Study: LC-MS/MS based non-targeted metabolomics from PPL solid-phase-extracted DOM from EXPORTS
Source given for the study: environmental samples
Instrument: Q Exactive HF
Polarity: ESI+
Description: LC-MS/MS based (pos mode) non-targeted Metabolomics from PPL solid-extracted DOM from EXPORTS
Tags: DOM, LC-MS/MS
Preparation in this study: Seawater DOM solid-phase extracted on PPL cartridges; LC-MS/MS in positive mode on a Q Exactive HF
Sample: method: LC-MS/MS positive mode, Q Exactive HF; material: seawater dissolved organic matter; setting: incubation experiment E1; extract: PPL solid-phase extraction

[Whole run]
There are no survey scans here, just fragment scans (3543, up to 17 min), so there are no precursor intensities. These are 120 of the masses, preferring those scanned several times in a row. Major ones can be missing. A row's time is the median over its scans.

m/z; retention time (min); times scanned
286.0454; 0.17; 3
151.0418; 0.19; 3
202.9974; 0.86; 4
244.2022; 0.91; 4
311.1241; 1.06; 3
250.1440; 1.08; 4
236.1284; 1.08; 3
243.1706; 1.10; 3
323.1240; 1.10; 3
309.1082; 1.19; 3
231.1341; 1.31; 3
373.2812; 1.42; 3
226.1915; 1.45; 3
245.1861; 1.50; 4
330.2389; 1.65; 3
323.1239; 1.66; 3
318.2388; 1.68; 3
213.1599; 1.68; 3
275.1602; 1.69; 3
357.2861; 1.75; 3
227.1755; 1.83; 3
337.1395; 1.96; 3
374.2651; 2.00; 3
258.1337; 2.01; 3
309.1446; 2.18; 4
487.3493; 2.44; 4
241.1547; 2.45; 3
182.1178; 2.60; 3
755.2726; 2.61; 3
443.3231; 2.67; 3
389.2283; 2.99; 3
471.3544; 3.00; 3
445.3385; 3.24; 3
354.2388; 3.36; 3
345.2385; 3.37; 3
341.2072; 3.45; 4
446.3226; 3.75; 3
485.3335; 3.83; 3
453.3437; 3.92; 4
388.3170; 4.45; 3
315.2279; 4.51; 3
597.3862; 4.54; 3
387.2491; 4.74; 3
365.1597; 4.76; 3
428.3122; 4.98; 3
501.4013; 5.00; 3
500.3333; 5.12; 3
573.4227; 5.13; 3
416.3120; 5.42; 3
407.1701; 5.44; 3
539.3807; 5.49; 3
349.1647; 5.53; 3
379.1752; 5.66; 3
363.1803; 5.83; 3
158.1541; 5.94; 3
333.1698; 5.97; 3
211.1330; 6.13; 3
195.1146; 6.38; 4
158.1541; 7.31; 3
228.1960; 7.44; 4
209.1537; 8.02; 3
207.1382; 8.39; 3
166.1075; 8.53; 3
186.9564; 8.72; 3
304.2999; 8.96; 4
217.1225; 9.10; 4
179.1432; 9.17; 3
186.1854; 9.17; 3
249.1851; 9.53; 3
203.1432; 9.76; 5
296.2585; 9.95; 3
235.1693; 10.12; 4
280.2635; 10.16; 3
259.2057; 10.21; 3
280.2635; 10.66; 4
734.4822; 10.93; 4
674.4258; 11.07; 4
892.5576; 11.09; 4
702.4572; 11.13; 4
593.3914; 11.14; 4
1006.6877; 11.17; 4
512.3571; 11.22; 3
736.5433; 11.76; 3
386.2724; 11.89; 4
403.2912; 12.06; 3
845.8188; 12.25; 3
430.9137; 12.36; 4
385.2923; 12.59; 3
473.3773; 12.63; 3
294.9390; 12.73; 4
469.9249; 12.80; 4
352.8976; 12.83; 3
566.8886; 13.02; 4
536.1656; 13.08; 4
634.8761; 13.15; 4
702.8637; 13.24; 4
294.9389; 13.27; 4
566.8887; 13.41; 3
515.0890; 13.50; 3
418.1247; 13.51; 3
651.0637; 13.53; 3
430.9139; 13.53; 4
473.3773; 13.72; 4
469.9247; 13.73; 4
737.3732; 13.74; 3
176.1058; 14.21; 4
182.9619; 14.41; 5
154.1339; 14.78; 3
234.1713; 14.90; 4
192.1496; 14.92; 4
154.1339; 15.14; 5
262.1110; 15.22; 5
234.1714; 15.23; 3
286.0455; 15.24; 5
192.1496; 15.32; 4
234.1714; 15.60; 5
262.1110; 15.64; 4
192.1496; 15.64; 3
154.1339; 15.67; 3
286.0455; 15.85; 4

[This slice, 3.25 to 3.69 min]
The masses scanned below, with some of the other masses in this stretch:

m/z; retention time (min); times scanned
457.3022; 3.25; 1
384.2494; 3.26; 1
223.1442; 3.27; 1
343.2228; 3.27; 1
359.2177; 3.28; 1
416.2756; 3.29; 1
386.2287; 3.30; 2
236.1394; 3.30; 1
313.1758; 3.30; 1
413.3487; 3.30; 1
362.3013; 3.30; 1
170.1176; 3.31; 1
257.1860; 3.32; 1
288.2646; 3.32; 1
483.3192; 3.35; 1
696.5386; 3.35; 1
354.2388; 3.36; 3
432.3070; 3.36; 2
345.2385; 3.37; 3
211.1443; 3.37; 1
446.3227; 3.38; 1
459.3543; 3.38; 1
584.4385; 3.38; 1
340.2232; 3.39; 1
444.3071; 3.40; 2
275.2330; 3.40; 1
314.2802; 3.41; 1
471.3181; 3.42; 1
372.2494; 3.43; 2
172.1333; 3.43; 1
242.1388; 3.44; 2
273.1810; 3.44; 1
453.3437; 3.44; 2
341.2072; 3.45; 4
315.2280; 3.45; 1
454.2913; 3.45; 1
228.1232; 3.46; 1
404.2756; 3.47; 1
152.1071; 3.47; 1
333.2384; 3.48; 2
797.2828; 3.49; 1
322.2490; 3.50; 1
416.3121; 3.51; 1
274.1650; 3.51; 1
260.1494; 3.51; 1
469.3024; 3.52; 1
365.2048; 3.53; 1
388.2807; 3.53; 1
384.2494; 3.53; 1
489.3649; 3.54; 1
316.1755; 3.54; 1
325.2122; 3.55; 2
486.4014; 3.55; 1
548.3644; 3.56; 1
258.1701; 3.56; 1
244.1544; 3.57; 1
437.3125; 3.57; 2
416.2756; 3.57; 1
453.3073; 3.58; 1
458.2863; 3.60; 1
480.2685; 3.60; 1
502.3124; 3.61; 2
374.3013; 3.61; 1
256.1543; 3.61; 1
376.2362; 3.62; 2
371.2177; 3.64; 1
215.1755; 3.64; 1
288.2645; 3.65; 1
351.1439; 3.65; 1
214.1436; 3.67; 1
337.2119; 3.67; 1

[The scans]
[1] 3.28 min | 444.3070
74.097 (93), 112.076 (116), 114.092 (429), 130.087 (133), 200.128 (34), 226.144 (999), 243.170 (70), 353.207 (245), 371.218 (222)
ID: By mass alone: 130.087 C6H12NO2+, 114.092 C6H12NO+, 112.076 C6H10NO+, 74.097 C4H12N+.

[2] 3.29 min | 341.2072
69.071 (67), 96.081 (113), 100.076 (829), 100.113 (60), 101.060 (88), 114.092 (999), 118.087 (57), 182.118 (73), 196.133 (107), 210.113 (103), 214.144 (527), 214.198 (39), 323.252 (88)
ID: Ion C17H29N2O5+, likely [M+H]+ of C17H28N2O5; structure open. Estimated probability 0.71.
Peaks:
- m/z 214.144 C11H20NO3+
- m/z 210.113 C11H16NO3+
- m/z 196.133 C11H18NO2+
- m/z 182.118 C10H16NO2+
- m/z 118.087 C5H12NO2+
- m/z 114.092 C6H12NO+
- m/z 101.060 C5H9O2+
- m/z 100.113 C6H14N+
- m/z 100.076 C5H10NO+
- m/z 96.081 C6H10N+
- m/z 69.071 C5H9+

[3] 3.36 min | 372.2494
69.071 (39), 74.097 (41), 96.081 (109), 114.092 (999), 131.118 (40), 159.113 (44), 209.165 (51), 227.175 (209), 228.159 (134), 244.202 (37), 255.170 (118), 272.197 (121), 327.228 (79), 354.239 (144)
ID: Ion C18H34N3O5+, likely [M+H]+ of C18H33N3O5; structure open. Estimated probability 0.77.
Structure candidates for C18H33N3O5 [M+H]+, most likely first:
- NC(=O)CCCCCNC(=O)CCCCCNC(=O)CCCCC(=O)O (in silico) (0.12)
- CC(=O)CCC(NC(=O)CCCCCNC(=O)CCCCCN)C(=O)O (in silico) (0.03)
- none of these (0.85)
Peaks:
- m/z 255.170 C13H23N2O3+
- m/z 228.159 C12H22NO3+
- m/z 227.175 C12H23N2O2+
- m/z 209.165 C12H21N2O+
- m/z 159.113 C7H15N2O2+
- m/z 114.092 C6H12NO+
- m/z 96.081 C6H10N+
- m/z 74.097 C4H12N+

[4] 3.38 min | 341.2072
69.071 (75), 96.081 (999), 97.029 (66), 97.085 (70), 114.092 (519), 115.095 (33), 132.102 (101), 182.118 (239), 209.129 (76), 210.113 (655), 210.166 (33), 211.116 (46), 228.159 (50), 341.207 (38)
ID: Ion C17H29N2O5+, likely [M+H]+ of C17H28N2O5; structure open. Estimated probability 0.88.
Structure candidates for C17H28N2O5 [M+H]+, most likely first:
- CC(=O)C=CC(=O)NCCCCCC(=O)NCCCCCC(=O)O (in silico) (0.17)
- none of these (0.83)
Peaks:
- m/z 341.207 C17H29N2O5+ precursor
- m/z 228.159 C12H22NO3+
- m/z 210.113 C11H16NO3+
- m/z 209.129 C11H17N2O2+
- m/z 182.118 C10H16NO2+
- m/z 132.102 C6H14NO2+
- m/z 114.092 C6H12NO+
- m/z 97.029 C5H5O2+
- m/z 96.081 C6H10N+
- m/z 69.071 C5H9+

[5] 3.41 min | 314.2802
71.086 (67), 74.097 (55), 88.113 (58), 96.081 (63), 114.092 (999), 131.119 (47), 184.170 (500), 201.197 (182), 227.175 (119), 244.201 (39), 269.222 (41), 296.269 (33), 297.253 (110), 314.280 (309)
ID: [M+H]+ of C17H35N3O2; a weak lead is 6-amino-N-[6-oxo-6-(pentylamino)hexyl]hexanamide, CCCCCNC(=O)CCCCCNC(=O)CCCCCN or something close to it. Estimated probability 0.50.
Structure candidates for C17H35N3O2 [M+H]+, most likely first:
- 6-amino-N-[6-oxo-6-(pentylamino)hexyl]hexanamide, CCCCCNC(=O)CCCCCNC(=O)CCCCCN (0.29)
- none of these (0.71)
Peaks:
- m/z 314.280 C17H36N3O2+ precursor
- m/z 227.175 C12H23N2O2+ (loss of C5H13N)
- m/z 201.197 C11H25N2O+
- m/z 184.170 C11H22NO+
- m/z 131.119 C6H15N2O+
- m/z 114.092 C6H12NO+
- m/z 96.081 C6H10N+
- m/z 88.113 C5H14N+
- m/z 74.097 C4H12N+
- m/z 71.086 C5H11+

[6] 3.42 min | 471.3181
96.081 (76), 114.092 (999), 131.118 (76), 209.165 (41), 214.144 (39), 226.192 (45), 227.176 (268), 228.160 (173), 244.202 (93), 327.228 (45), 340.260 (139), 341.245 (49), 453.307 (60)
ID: Composition C23H43N4O6+; not identified further. Estimated probability 0.94.
Peaks:
- m/z 341.245 C18H33N2O4+
- m/z 340.260 C18H34N3O3+
- m/z 244.202 C12H26N3O2+
- m/z 228.160 C12H22NO3+
- m/z 227.176 C12H23N2O2+
- m/z 226.192 C12H24N3O+
- m/z 209.165 C12H21N2O+
- m/z 131.118 C6H15N2O+
- m/z 114.092 C6H12NO+
- m/z 96.081 C6H10N+

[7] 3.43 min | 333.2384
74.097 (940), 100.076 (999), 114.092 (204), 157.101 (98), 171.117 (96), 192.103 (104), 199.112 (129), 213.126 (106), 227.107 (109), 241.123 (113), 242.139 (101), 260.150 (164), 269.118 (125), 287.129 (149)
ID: Best ion formula, uncertain: C16H33N2O5+. Estimated probability 0.67.
Peaks:
- m/z 260.150 C12H22NO5+ (loss of C4H11N)
- m/z 171.117 C13H15+
- m/z 157.101 C12H13+
- m/z 114.092 C6H12NO+
- m/z 100.076 C5H10NO+
- m/z 74.097 C4H12N+

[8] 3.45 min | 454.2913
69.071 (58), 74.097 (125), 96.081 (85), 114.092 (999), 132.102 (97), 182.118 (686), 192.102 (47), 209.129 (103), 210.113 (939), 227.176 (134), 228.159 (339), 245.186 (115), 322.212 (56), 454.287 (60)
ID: Ion C23H40N3O6+, likely [M+H]+ of C23H39N3O6; structure open. Estimated probability 0.72.
Structure candidates for C23H39N3O6 [M+H]+, most likely first:
- CC1CC(=O)N(CCCCCC(=O)NCCCCCC(=O)NCCCCCC(=O)O)C1=O (in silico) (0.11)
- none of these (0.89)
Peaks:
- m/z 245.186 C12H25N2O3+
- m/z 228.159 C12H22NO3+
- m/z 227.176 C12H23N2O2+
- m/z 210.113 C11H16NO3+
- m/z 209.129 C11H17N2O2+
- m/z 192.102 C11H14NO2+
- m/z 182.118 C10H16NO2+
- m/z 132.102 C6H14NO2+
- m/z 114.092 C6H12NO+
- m/z 96.081 C6H10N+
- m/z 74.097 C4H12N+
- m/z 69.071 C5H9+

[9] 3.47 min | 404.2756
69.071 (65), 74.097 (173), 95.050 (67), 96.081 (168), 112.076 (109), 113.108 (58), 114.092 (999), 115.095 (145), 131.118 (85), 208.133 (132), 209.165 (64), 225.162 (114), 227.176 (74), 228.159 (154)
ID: Best ion formula, uncertain: C19H38N3O6+. This ion alone may not settle the call. Estimated probability 0.81.
Peaks:
- m/z 227.176 C12H23N2O2+
- m/z 209.165 C12H21N2O+
- m/z 131.118 C6H15N2O+
- m/z 114.092 C6H12NO+
- m/z 113.108 C6H13N2+
- m/z 112.076 C6H10NO+
- m/z 96.081 C6H10N+
- m/z 95.050 C6H7O+
- m/z 74.097 C4H12N+
- m/z 69.071 C5H9+

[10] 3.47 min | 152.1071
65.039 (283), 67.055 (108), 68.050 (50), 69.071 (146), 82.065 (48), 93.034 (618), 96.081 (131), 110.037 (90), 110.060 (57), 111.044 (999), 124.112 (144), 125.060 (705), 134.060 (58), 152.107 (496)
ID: Ion C9H14NO+, likely [M+H]+ of C9H13NO; structure open.

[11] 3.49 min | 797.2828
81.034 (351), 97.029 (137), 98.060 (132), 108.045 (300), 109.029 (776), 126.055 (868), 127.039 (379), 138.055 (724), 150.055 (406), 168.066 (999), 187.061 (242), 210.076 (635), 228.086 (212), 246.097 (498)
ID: Best ion formula, uncertain: C32H49N2O21+. Estimated probability 0.55.
Peaks:
- m/z 246.097 C10H16NO6+
- m/z 210.076 C10H12NO4+
- m/z 187.061 C8H11O5+
- m/z 168.066 C8H10NO3+
- m/z 150.055 C8H8NO2+
- m/z 138.055 C7H8NO2+
- m/z 127.039 C6H7O3+
- m/z 126.055 C6H8NO2+
- m/z 109.029 C6H5O2+
- m/z 108.045 C6H6NO+
- m/z 98.060 C5H8NO+
- m/z 97.029 C5H5O2+
- m/z 81.034 C5H5O+

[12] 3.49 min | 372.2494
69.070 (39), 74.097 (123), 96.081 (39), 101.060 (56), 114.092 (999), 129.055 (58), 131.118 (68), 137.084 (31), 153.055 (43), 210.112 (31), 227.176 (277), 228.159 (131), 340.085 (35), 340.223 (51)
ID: Ion C18H34N3O5+, likely [M+H]+ of C18H33N3O5; structure open. Estimated probability 0.83.
Peaks:
- m/z 228.159 C12H22NO3+
- m/z 227.176 C12H23N2O2+
- m/z 153.055 C8H9O3+
- m/z 131.118 C6H15N2O+
- m/z 129.055 C6H9O3+
- m/z 114.092 C6H12NO+
- m/z 101.060 C5H9O2+
- m/z 74.097 C4H12N+

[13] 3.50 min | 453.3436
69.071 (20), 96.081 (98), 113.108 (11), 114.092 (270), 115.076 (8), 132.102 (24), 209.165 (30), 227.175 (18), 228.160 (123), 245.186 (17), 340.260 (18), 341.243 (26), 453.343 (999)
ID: Likely O=C1CCCCCNC(=O)CCCCCNC(=O)CCCCCNC(=O)CCCCCN1 (C24H44N4O4, [M+H]+). Estimated probability 0.74.
Structure candidates for C24H44N4O4 [M+H]+, most likely first:
- O=C1CCCCCNC(=O)CCCCCNC(=O)CCCCCNC(=O)CCCCCN1 (0.74)
- none of these (0.26)
Peaks:
- m/z 453.343 C24H45N4O4+ precursor
- m/z 228.160 C12H22NO3+
- m/z 227.175 C12H23N2O2+
- m/z 209.165 C12H21N2O+
- m/z 132.102 C6H14NO2+
- m/z 114.092 C6H12NO+
- m/z 113.108 C6H13N2+
- m/z 96.081 C6H10N+
- m/z 69.071 C5H9+

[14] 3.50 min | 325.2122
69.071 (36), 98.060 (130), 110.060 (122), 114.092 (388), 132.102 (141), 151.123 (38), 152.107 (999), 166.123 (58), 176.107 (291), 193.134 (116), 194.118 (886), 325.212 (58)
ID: Ion C17H29N2O4+, likely [M+H]+ of C17H28N2O4; structure open. Estimated probability 0.84.
Structure candidates for C17H28N2O4 [M+H]+, most likely first:
- C#CCCC(=O)NCCCCCC(=O)NCCCCCC(=O)O (in silico) (0.10)
- none of these (0.90)
Peaks:
- m/z 325.212 C17H29N2O4+ precursor
- m/z 194.118 C11H16NO2+
- m/z 193.134 C11H17N2O+
- m/z 176.107 C11H14NO+
- m/z 166.123 C10H16NO+
- m/z 152.107 C9H14NO+
- m/z 132.102 C6H14NO2+
- m/z 114.092 C6H12NO+
- m/z 110.060 C6H8NO+
- m/z 98.060 C5H8NO+

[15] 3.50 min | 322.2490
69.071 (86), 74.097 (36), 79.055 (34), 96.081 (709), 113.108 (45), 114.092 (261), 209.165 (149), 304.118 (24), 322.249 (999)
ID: Composition C18H32N3O2+; not identified further. Estimated probability 0.96.
Structure candidates for C18H33N3O3 [M+H-H2O]+, most likely first:
- O=C1CCCCCNC(=O)CCCCCNC(=O)CCCCCN1 (0.13)
- none of these (0.87)
Peaks:
- m/z 322.249 C18H32N3O2+ precursor
- m/z 209.165 C12H21N2O+
- m/z 114.092 C6H12NO+
- m/z 113.108 C6H13N2+
- m/z 96.081 C6H10N+
- m/z 79.055 C6H7+
- m/z 74.097 C4H12N+
- m/z 69.071 C5H9+

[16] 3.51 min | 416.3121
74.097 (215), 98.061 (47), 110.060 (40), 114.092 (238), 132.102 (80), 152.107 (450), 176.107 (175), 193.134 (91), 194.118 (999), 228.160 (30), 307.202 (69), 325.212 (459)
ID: By mass alone: 152.107 C9H14NO+, 132.102 C6H14NO2+, 114.092 C6H12NO+, 74.097 C4H12N+.

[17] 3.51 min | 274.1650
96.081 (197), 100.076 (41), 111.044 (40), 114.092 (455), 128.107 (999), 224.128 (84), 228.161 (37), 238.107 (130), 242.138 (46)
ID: Ion C13H24NO5+, likely [M+H]+ of C13H23NO5; structure open. Estimated probability 0.98.
Structure candidates for C13H23NO5 [M+H]+, most likely first:
- O=C(O)CCCCCCNC(=O)CCCCC(=O)O (in silico) (0.08)
- 6-[(6-methoxy-6-oxohexyl)amino]-6-oxohexanoic acid, COC(=O)CCCCCNC(=O)CCCCC(=O)O (0.04)
- none of these (0.88)
Peaks:
- m/z 224.128 C12H18NO3+
- m/z 128.107 C7H14NO+
- m/z 114.092 C6H12NO+
- m/z 100.076 C5H10NO+
- m/z 96.081 C6H10N+

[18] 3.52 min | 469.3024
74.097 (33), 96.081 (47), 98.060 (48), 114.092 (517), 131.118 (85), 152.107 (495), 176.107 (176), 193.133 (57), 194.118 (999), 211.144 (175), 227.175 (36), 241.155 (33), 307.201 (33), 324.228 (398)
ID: By mass alone: 131.118 C6H15N2O+, 114.092 C6H12NO+.

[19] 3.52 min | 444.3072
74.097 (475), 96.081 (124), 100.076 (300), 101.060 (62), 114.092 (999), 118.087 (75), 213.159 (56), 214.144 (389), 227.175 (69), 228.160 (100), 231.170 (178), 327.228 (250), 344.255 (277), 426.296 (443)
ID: Ion C22H42N3O6+, likely [M+H]+ of C22H41N3O6; structure open. Estimated probability 0.96.
Peaks:
- m/z 344.255 C17H34N3O4+
- m/z 231.170 C11H23N2O3+
- m/z 228.160 C12H22NO3+
- m/z 214.144 C11H20NO3+
- m/z 118.087 C5H12NO2+
- m/z 114.092 C6H12NO+
- m/z 101.060 C5H9O2+
- m/z 100.076 C5H10NO+
- m/z 96.081 C6H10N+
- m/z 74.097 C4H12N+

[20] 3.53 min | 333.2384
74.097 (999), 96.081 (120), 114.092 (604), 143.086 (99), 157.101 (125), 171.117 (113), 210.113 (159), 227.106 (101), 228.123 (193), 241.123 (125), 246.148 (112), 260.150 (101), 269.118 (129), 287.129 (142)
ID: By mass alone: 114.092 C6H12NO+, 96.081 C6H10N+, 74.097 C4H12N+. Formula candidates: C16H33N2O5+ 0.47.

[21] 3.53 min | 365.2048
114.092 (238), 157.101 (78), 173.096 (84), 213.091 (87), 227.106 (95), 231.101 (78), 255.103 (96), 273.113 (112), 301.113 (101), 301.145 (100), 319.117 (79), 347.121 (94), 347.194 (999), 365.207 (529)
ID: Best ion formula, uncertain: C17H30N2NaO5+. This ion alone may not settle the call.

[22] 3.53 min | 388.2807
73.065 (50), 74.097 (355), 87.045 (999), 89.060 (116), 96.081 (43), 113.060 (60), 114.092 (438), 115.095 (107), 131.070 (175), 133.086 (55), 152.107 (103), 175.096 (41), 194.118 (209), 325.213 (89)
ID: By mass alone: 133.086 C6H13O3+, 131.070 C6H11O3+, 114.092 C6H12NO+, 113.060 C6H9O2+, 89.060 C4H9O2+, 87.045 C4H7O2+, 74.097 C4H12N+. Formula candidates: C19H38N3O5+ 0.49.

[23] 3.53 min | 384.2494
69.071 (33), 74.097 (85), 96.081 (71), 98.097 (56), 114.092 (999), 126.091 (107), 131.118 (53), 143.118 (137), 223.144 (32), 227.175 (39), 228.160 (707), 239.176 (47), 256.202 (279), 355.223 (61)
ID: Best ion formula, uncertain: C19H34N3O5+. Estimated probability 0.65.
Peaks:
- m/z 256.202 C13H26N3O2+
- m/z 239.176 C13H23N2O2+
- m/z 228.160 C12H22NO3+
- m/z 143.118 C7H15N2O+
- m/z 131.118 C6H15N2O+
- m/z 126.091 C7H12NO+
- m/z 114.092 C6H12NO+
- m/z 98.097 C6H12N+
- m/z 96.081 C6H10N+
- m/z 74.097 C4H12N+

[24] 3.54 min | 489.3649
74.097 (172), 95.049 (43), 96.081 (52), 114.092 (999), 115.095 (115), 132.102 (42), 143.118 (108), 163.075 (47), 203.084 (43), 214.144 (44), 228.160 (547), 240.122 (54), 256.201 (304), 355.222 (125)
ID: Best ion formula, uncertain: C24H49N4O6+. This ion alone may not settle the call. Estimated probability 0.60.
Peaks:
- m/z 228.160 C12H22NO3+
- m/z 214.144 C11H20NO3+
- m/z 163.075 C10H11O2+
- m/z 143.118 C7H15N2O+
- m/z 132.102 C6H14NO2+
- m/z 114.092 C6H12NO+
- m/z 96.081 C6H10N+
- m/z 95.049 C6H7O+
- m/z 74.097 C4H12N+

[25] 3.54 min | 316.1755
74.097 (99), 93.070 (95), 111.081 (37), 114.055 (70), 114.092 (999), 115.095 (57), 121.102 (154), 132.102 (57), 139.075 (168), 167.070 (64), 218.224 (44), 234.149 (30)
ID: Ion C15H26NO6+, likely [M+H]+ of C15H25NO6; structure open. Estimated probability 0.81.
Peaks:
- m/z 167.070 C9H11O3+
- m/z 139.075 C8H11O2+
- m/z 132.102 C6H14NO2+
- m/z 121.102 C9H13+
- m/z 114.092 C6H12NO+
- m/z 114.055 C5H8NO2+
- m/z 93.070 C7H9+
- m/z 74.097 C4H12N+

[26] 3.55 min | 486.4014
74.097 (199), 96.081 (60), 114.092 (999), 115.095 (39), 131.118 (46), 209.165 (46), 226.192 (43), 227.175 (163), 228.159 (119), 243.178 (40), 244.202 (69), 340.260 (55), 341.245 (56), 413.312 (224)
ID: By mass alone: 114.092 C6H12NO+, 96.081 C6H10N+, 74.097 C4H12N+.

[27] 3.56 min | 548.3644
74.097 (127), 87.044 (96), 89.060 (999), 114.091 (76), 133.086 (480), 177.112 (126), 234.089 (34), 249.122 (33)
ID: Ion C24H54NO12+, likely [M+NH4]+ of C24H50O12; structure open. Estimated probability 0.91. Class: Organooxygen compounds.
Structure candidates for C24H50O12 [M+NH4]+, most likely first:
- CCOCCOCCOCCOCCOCCOCCOCCOCCOCCOCCOCCO (in silico) (0.13)
- none of these (0.87)
Peaks:
- m/z 177.112 C8H17O4+
- m/z 133.086 C6H13O3+
- m/z 89.060 C4H9O2+
- m/z 87.044 C4H7O2+

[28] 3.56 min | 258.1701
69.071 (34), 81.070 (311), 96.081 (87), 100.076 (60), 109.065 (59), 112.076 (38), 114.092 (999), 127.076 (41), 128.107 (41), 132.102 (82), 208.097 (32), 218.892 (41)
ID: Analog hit: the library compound | CCCCCCC(=O)NCCCCCC(=O)O | [M+H]+ | delta +13.9793 | +O -H2. That gives C13H23NO4 ([M+H]+). The scaffold is a hypothesis.
Peaks:
- m/z 132.102 C6H14NO2+
- m/z 127.076 C7H11O2+
- m/z 114.092 C6H12NO+
- m/z 100.076 C5H10NO+
- m/z 96.081 C6H10N+
- m/z 69.071 C5H9+

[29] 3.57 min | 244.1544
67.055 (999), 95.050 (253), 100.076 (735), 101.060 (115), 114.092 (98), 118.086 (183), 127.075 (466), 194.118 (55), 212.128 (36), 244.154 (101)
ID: Composition C12H22NO4+; not identified further. Estimated probability 1.00.
Peaks:
- m/z 244.154 C12H22NO4+ precursor
- m/z 194.118 C11H16NO2+
- m/z 127.075 C7H11O2+
- m/z 118.086 C5H12NO2+
- m/z 114.092 C6H12NO+
- m/z 101.060 C5H9O2+
- m/z 100.076 C5H10NO+
- m/z 95.050 C6H7O+
- m/z 67.055 C5H7+

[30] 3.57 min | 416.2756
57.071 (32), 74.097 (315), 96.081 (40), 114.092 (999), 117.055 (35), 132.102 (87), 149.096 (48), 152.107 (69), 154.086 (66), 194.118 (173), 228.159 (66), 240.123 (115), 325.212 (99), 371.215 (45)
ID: Formula candidates: C20H38N3O6+ 0.77. If right, neutral C20H37N3O6, [M+H]+. If C20H38N3O6+: assigned product ions: 240.123 C12H18NO4+, 194.118 C11H16NO2+, 154.086 C8H12NO2+, 152.107 C9H14NO+, 149.096 C10H13O+, 132.102 C6H14NO2+, 114.092 C6H12NO+, 96.081 C6H10N+, 74.097 C4H12N+.

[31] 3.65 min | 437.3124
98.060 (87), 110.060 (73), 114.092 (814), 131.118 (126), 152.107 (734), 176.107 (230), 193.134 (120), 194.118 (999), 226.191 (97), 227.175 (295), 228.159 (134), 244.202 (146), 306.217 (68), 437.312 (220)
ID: Ion C23H41N4O4+, likely [M+H]+ of C23H40N4O4; structure open. Estimated probability 0.75.
Peaks:
- m/z 437.312 C23H41N4O4+ precursor
- m/z 244.202 C12H26N3O2+
- m/z 228.159 C12H22NO3+
- m/z 227.175 C12H23N2O2+
- m/z 226.191 C12H24N3O+
- m/z 194.118 C11H16NO2+
- m/z 193.134 C11H17N2O+
- m/z 176.107 C11H14NO+
- m/z 152.107 C9H14NO+
- m/z 131.118 C6H15N2O+
- m/z 114.092 C6H12NO+
- m/z 110.060 C6H8NO+
- m/z 98.060 C5H8NO+

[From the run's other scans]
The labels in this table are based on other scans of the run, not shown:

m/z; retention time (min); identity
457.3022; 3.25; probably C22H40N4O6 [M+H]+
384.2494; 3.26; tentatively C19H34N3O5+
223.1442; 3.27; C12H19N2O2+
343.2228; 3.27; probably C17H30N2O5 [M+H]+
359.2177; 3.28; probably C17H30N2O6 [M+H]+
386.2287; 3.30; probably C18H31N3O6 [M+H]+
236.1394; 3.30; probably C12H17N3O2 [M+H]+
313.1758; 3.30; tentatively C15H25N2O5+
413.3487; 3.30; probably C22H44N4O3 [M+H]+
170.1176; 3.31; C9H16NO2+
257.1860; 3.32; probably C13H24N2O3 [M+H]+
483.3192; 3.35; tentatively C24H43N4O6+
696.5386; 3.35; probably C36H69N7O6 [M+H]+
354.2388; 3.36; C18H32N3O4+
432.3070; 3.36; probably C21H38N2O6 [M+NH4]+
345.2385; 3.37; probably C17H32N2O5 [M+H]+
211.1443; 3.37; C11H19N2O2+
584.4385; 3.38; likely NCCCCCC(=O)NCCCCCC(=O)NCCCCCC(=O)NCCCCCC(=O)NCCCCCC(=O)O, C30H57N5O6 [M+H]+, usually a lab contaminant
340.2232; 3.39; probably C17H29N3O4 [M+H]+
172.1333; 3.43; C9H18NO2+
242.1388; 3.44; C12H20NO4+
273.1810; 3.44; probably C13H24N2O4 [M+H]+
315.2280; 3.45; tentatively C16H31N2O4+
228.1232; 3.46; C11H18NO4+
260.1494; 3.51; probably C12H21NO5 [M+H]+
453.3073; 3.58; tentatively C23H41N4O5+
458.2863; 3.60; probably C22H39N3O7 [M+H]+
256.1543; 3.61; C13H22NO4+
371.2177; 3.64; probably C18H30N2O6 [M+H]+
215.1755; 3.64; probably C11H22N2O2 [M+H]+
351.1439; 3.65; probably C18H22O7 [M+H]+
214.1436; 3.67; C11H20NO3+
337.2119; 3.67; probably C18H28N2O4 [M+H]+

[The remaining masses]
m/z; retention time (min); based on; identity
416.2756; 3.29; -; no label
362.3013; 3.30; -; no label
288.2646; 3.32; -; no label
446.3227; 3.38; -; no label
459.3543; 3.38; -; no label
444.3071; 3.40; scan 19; probably C22H41N3O6 [M+H]+
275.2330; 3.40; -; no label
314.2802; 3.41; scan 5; tentatively 6-amino-N-[6-oxo-6-(pentylamino)hexyl]hexanamide or an isomer, C17H35N3O2 [M+H]+, usually a lab contaminant
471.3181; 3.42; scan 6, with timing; probably [M+NH4]+ of the molecule that gives 454.2913 (C23H39N3O6)
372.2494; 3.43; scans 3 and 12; probably C18H33N3O5 [M+H]+
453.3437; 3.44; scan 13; likely O=C1CCCCCNC(=O)CCCCCNC(=O)CCCCCNC(=O)CCCCCN1, C24H44N4O4 [M+H]+, usually a lab contaminant
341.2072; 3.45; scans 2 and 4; probably C17H28N2O5 [M+H]+
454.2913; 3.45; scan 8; probably C23H39N3O6 [M+H]+
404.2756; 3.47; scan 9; tentatively C19H38N3O6+
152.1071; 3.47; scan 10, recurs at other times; probably C9H13NO [M+H]+ (perhaps background, or a peak's tail)
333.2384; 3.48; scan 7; tentatively C16H33N2O5+
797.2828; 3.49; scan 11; tentatively C32H49N2O21+
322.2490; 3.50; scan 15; C18H32N3O2+
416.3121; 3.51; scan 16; no label
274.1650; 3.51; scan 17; probably C13H23NO5 [M+H]+
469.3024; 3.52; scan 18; no label
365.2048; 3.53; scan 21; tentatively C17H30N2NaO5+
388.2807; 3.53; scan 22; no label
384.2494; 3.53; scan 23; tentatively C19H34N3O5+
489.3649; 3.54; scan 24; tentatively C24H49N4O6+
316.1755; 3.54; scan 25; probably C15H25NO6 [M+H]+
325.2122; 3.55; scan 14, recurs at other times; probably C17H28N2O4 [M+H]+ (perhaps background, or a peak's tail)
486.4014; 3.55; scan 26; no label
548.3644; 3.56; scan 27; probably C24H50O12 [M+NH4]+
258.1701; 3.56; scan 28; probably C13H23NO4 [M+H]+
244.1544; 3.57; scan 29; C12H22NO4+
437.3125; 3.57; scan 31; probably C23H40N4O4 [M+H]+
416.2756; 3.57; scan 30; no label
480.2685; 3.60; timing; probably [M+Na]+ of the molecule that gives 458.2863 (C22H39N3O7)
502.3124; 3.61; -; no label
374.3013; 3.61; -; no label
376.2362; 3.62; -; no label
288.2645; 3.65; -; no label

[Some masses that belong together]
- At 3.45 min, 2 masses probably come from one molecule, C23H39N3O6: 454.2913 [M+H]+ and 471.3181 [M+NH4]+.
- At 3.60 min, 2 masses probably come from one molecule, C22H39N3O7: 458.2863 [M+H]+ and 480.2685 [M+Na]+.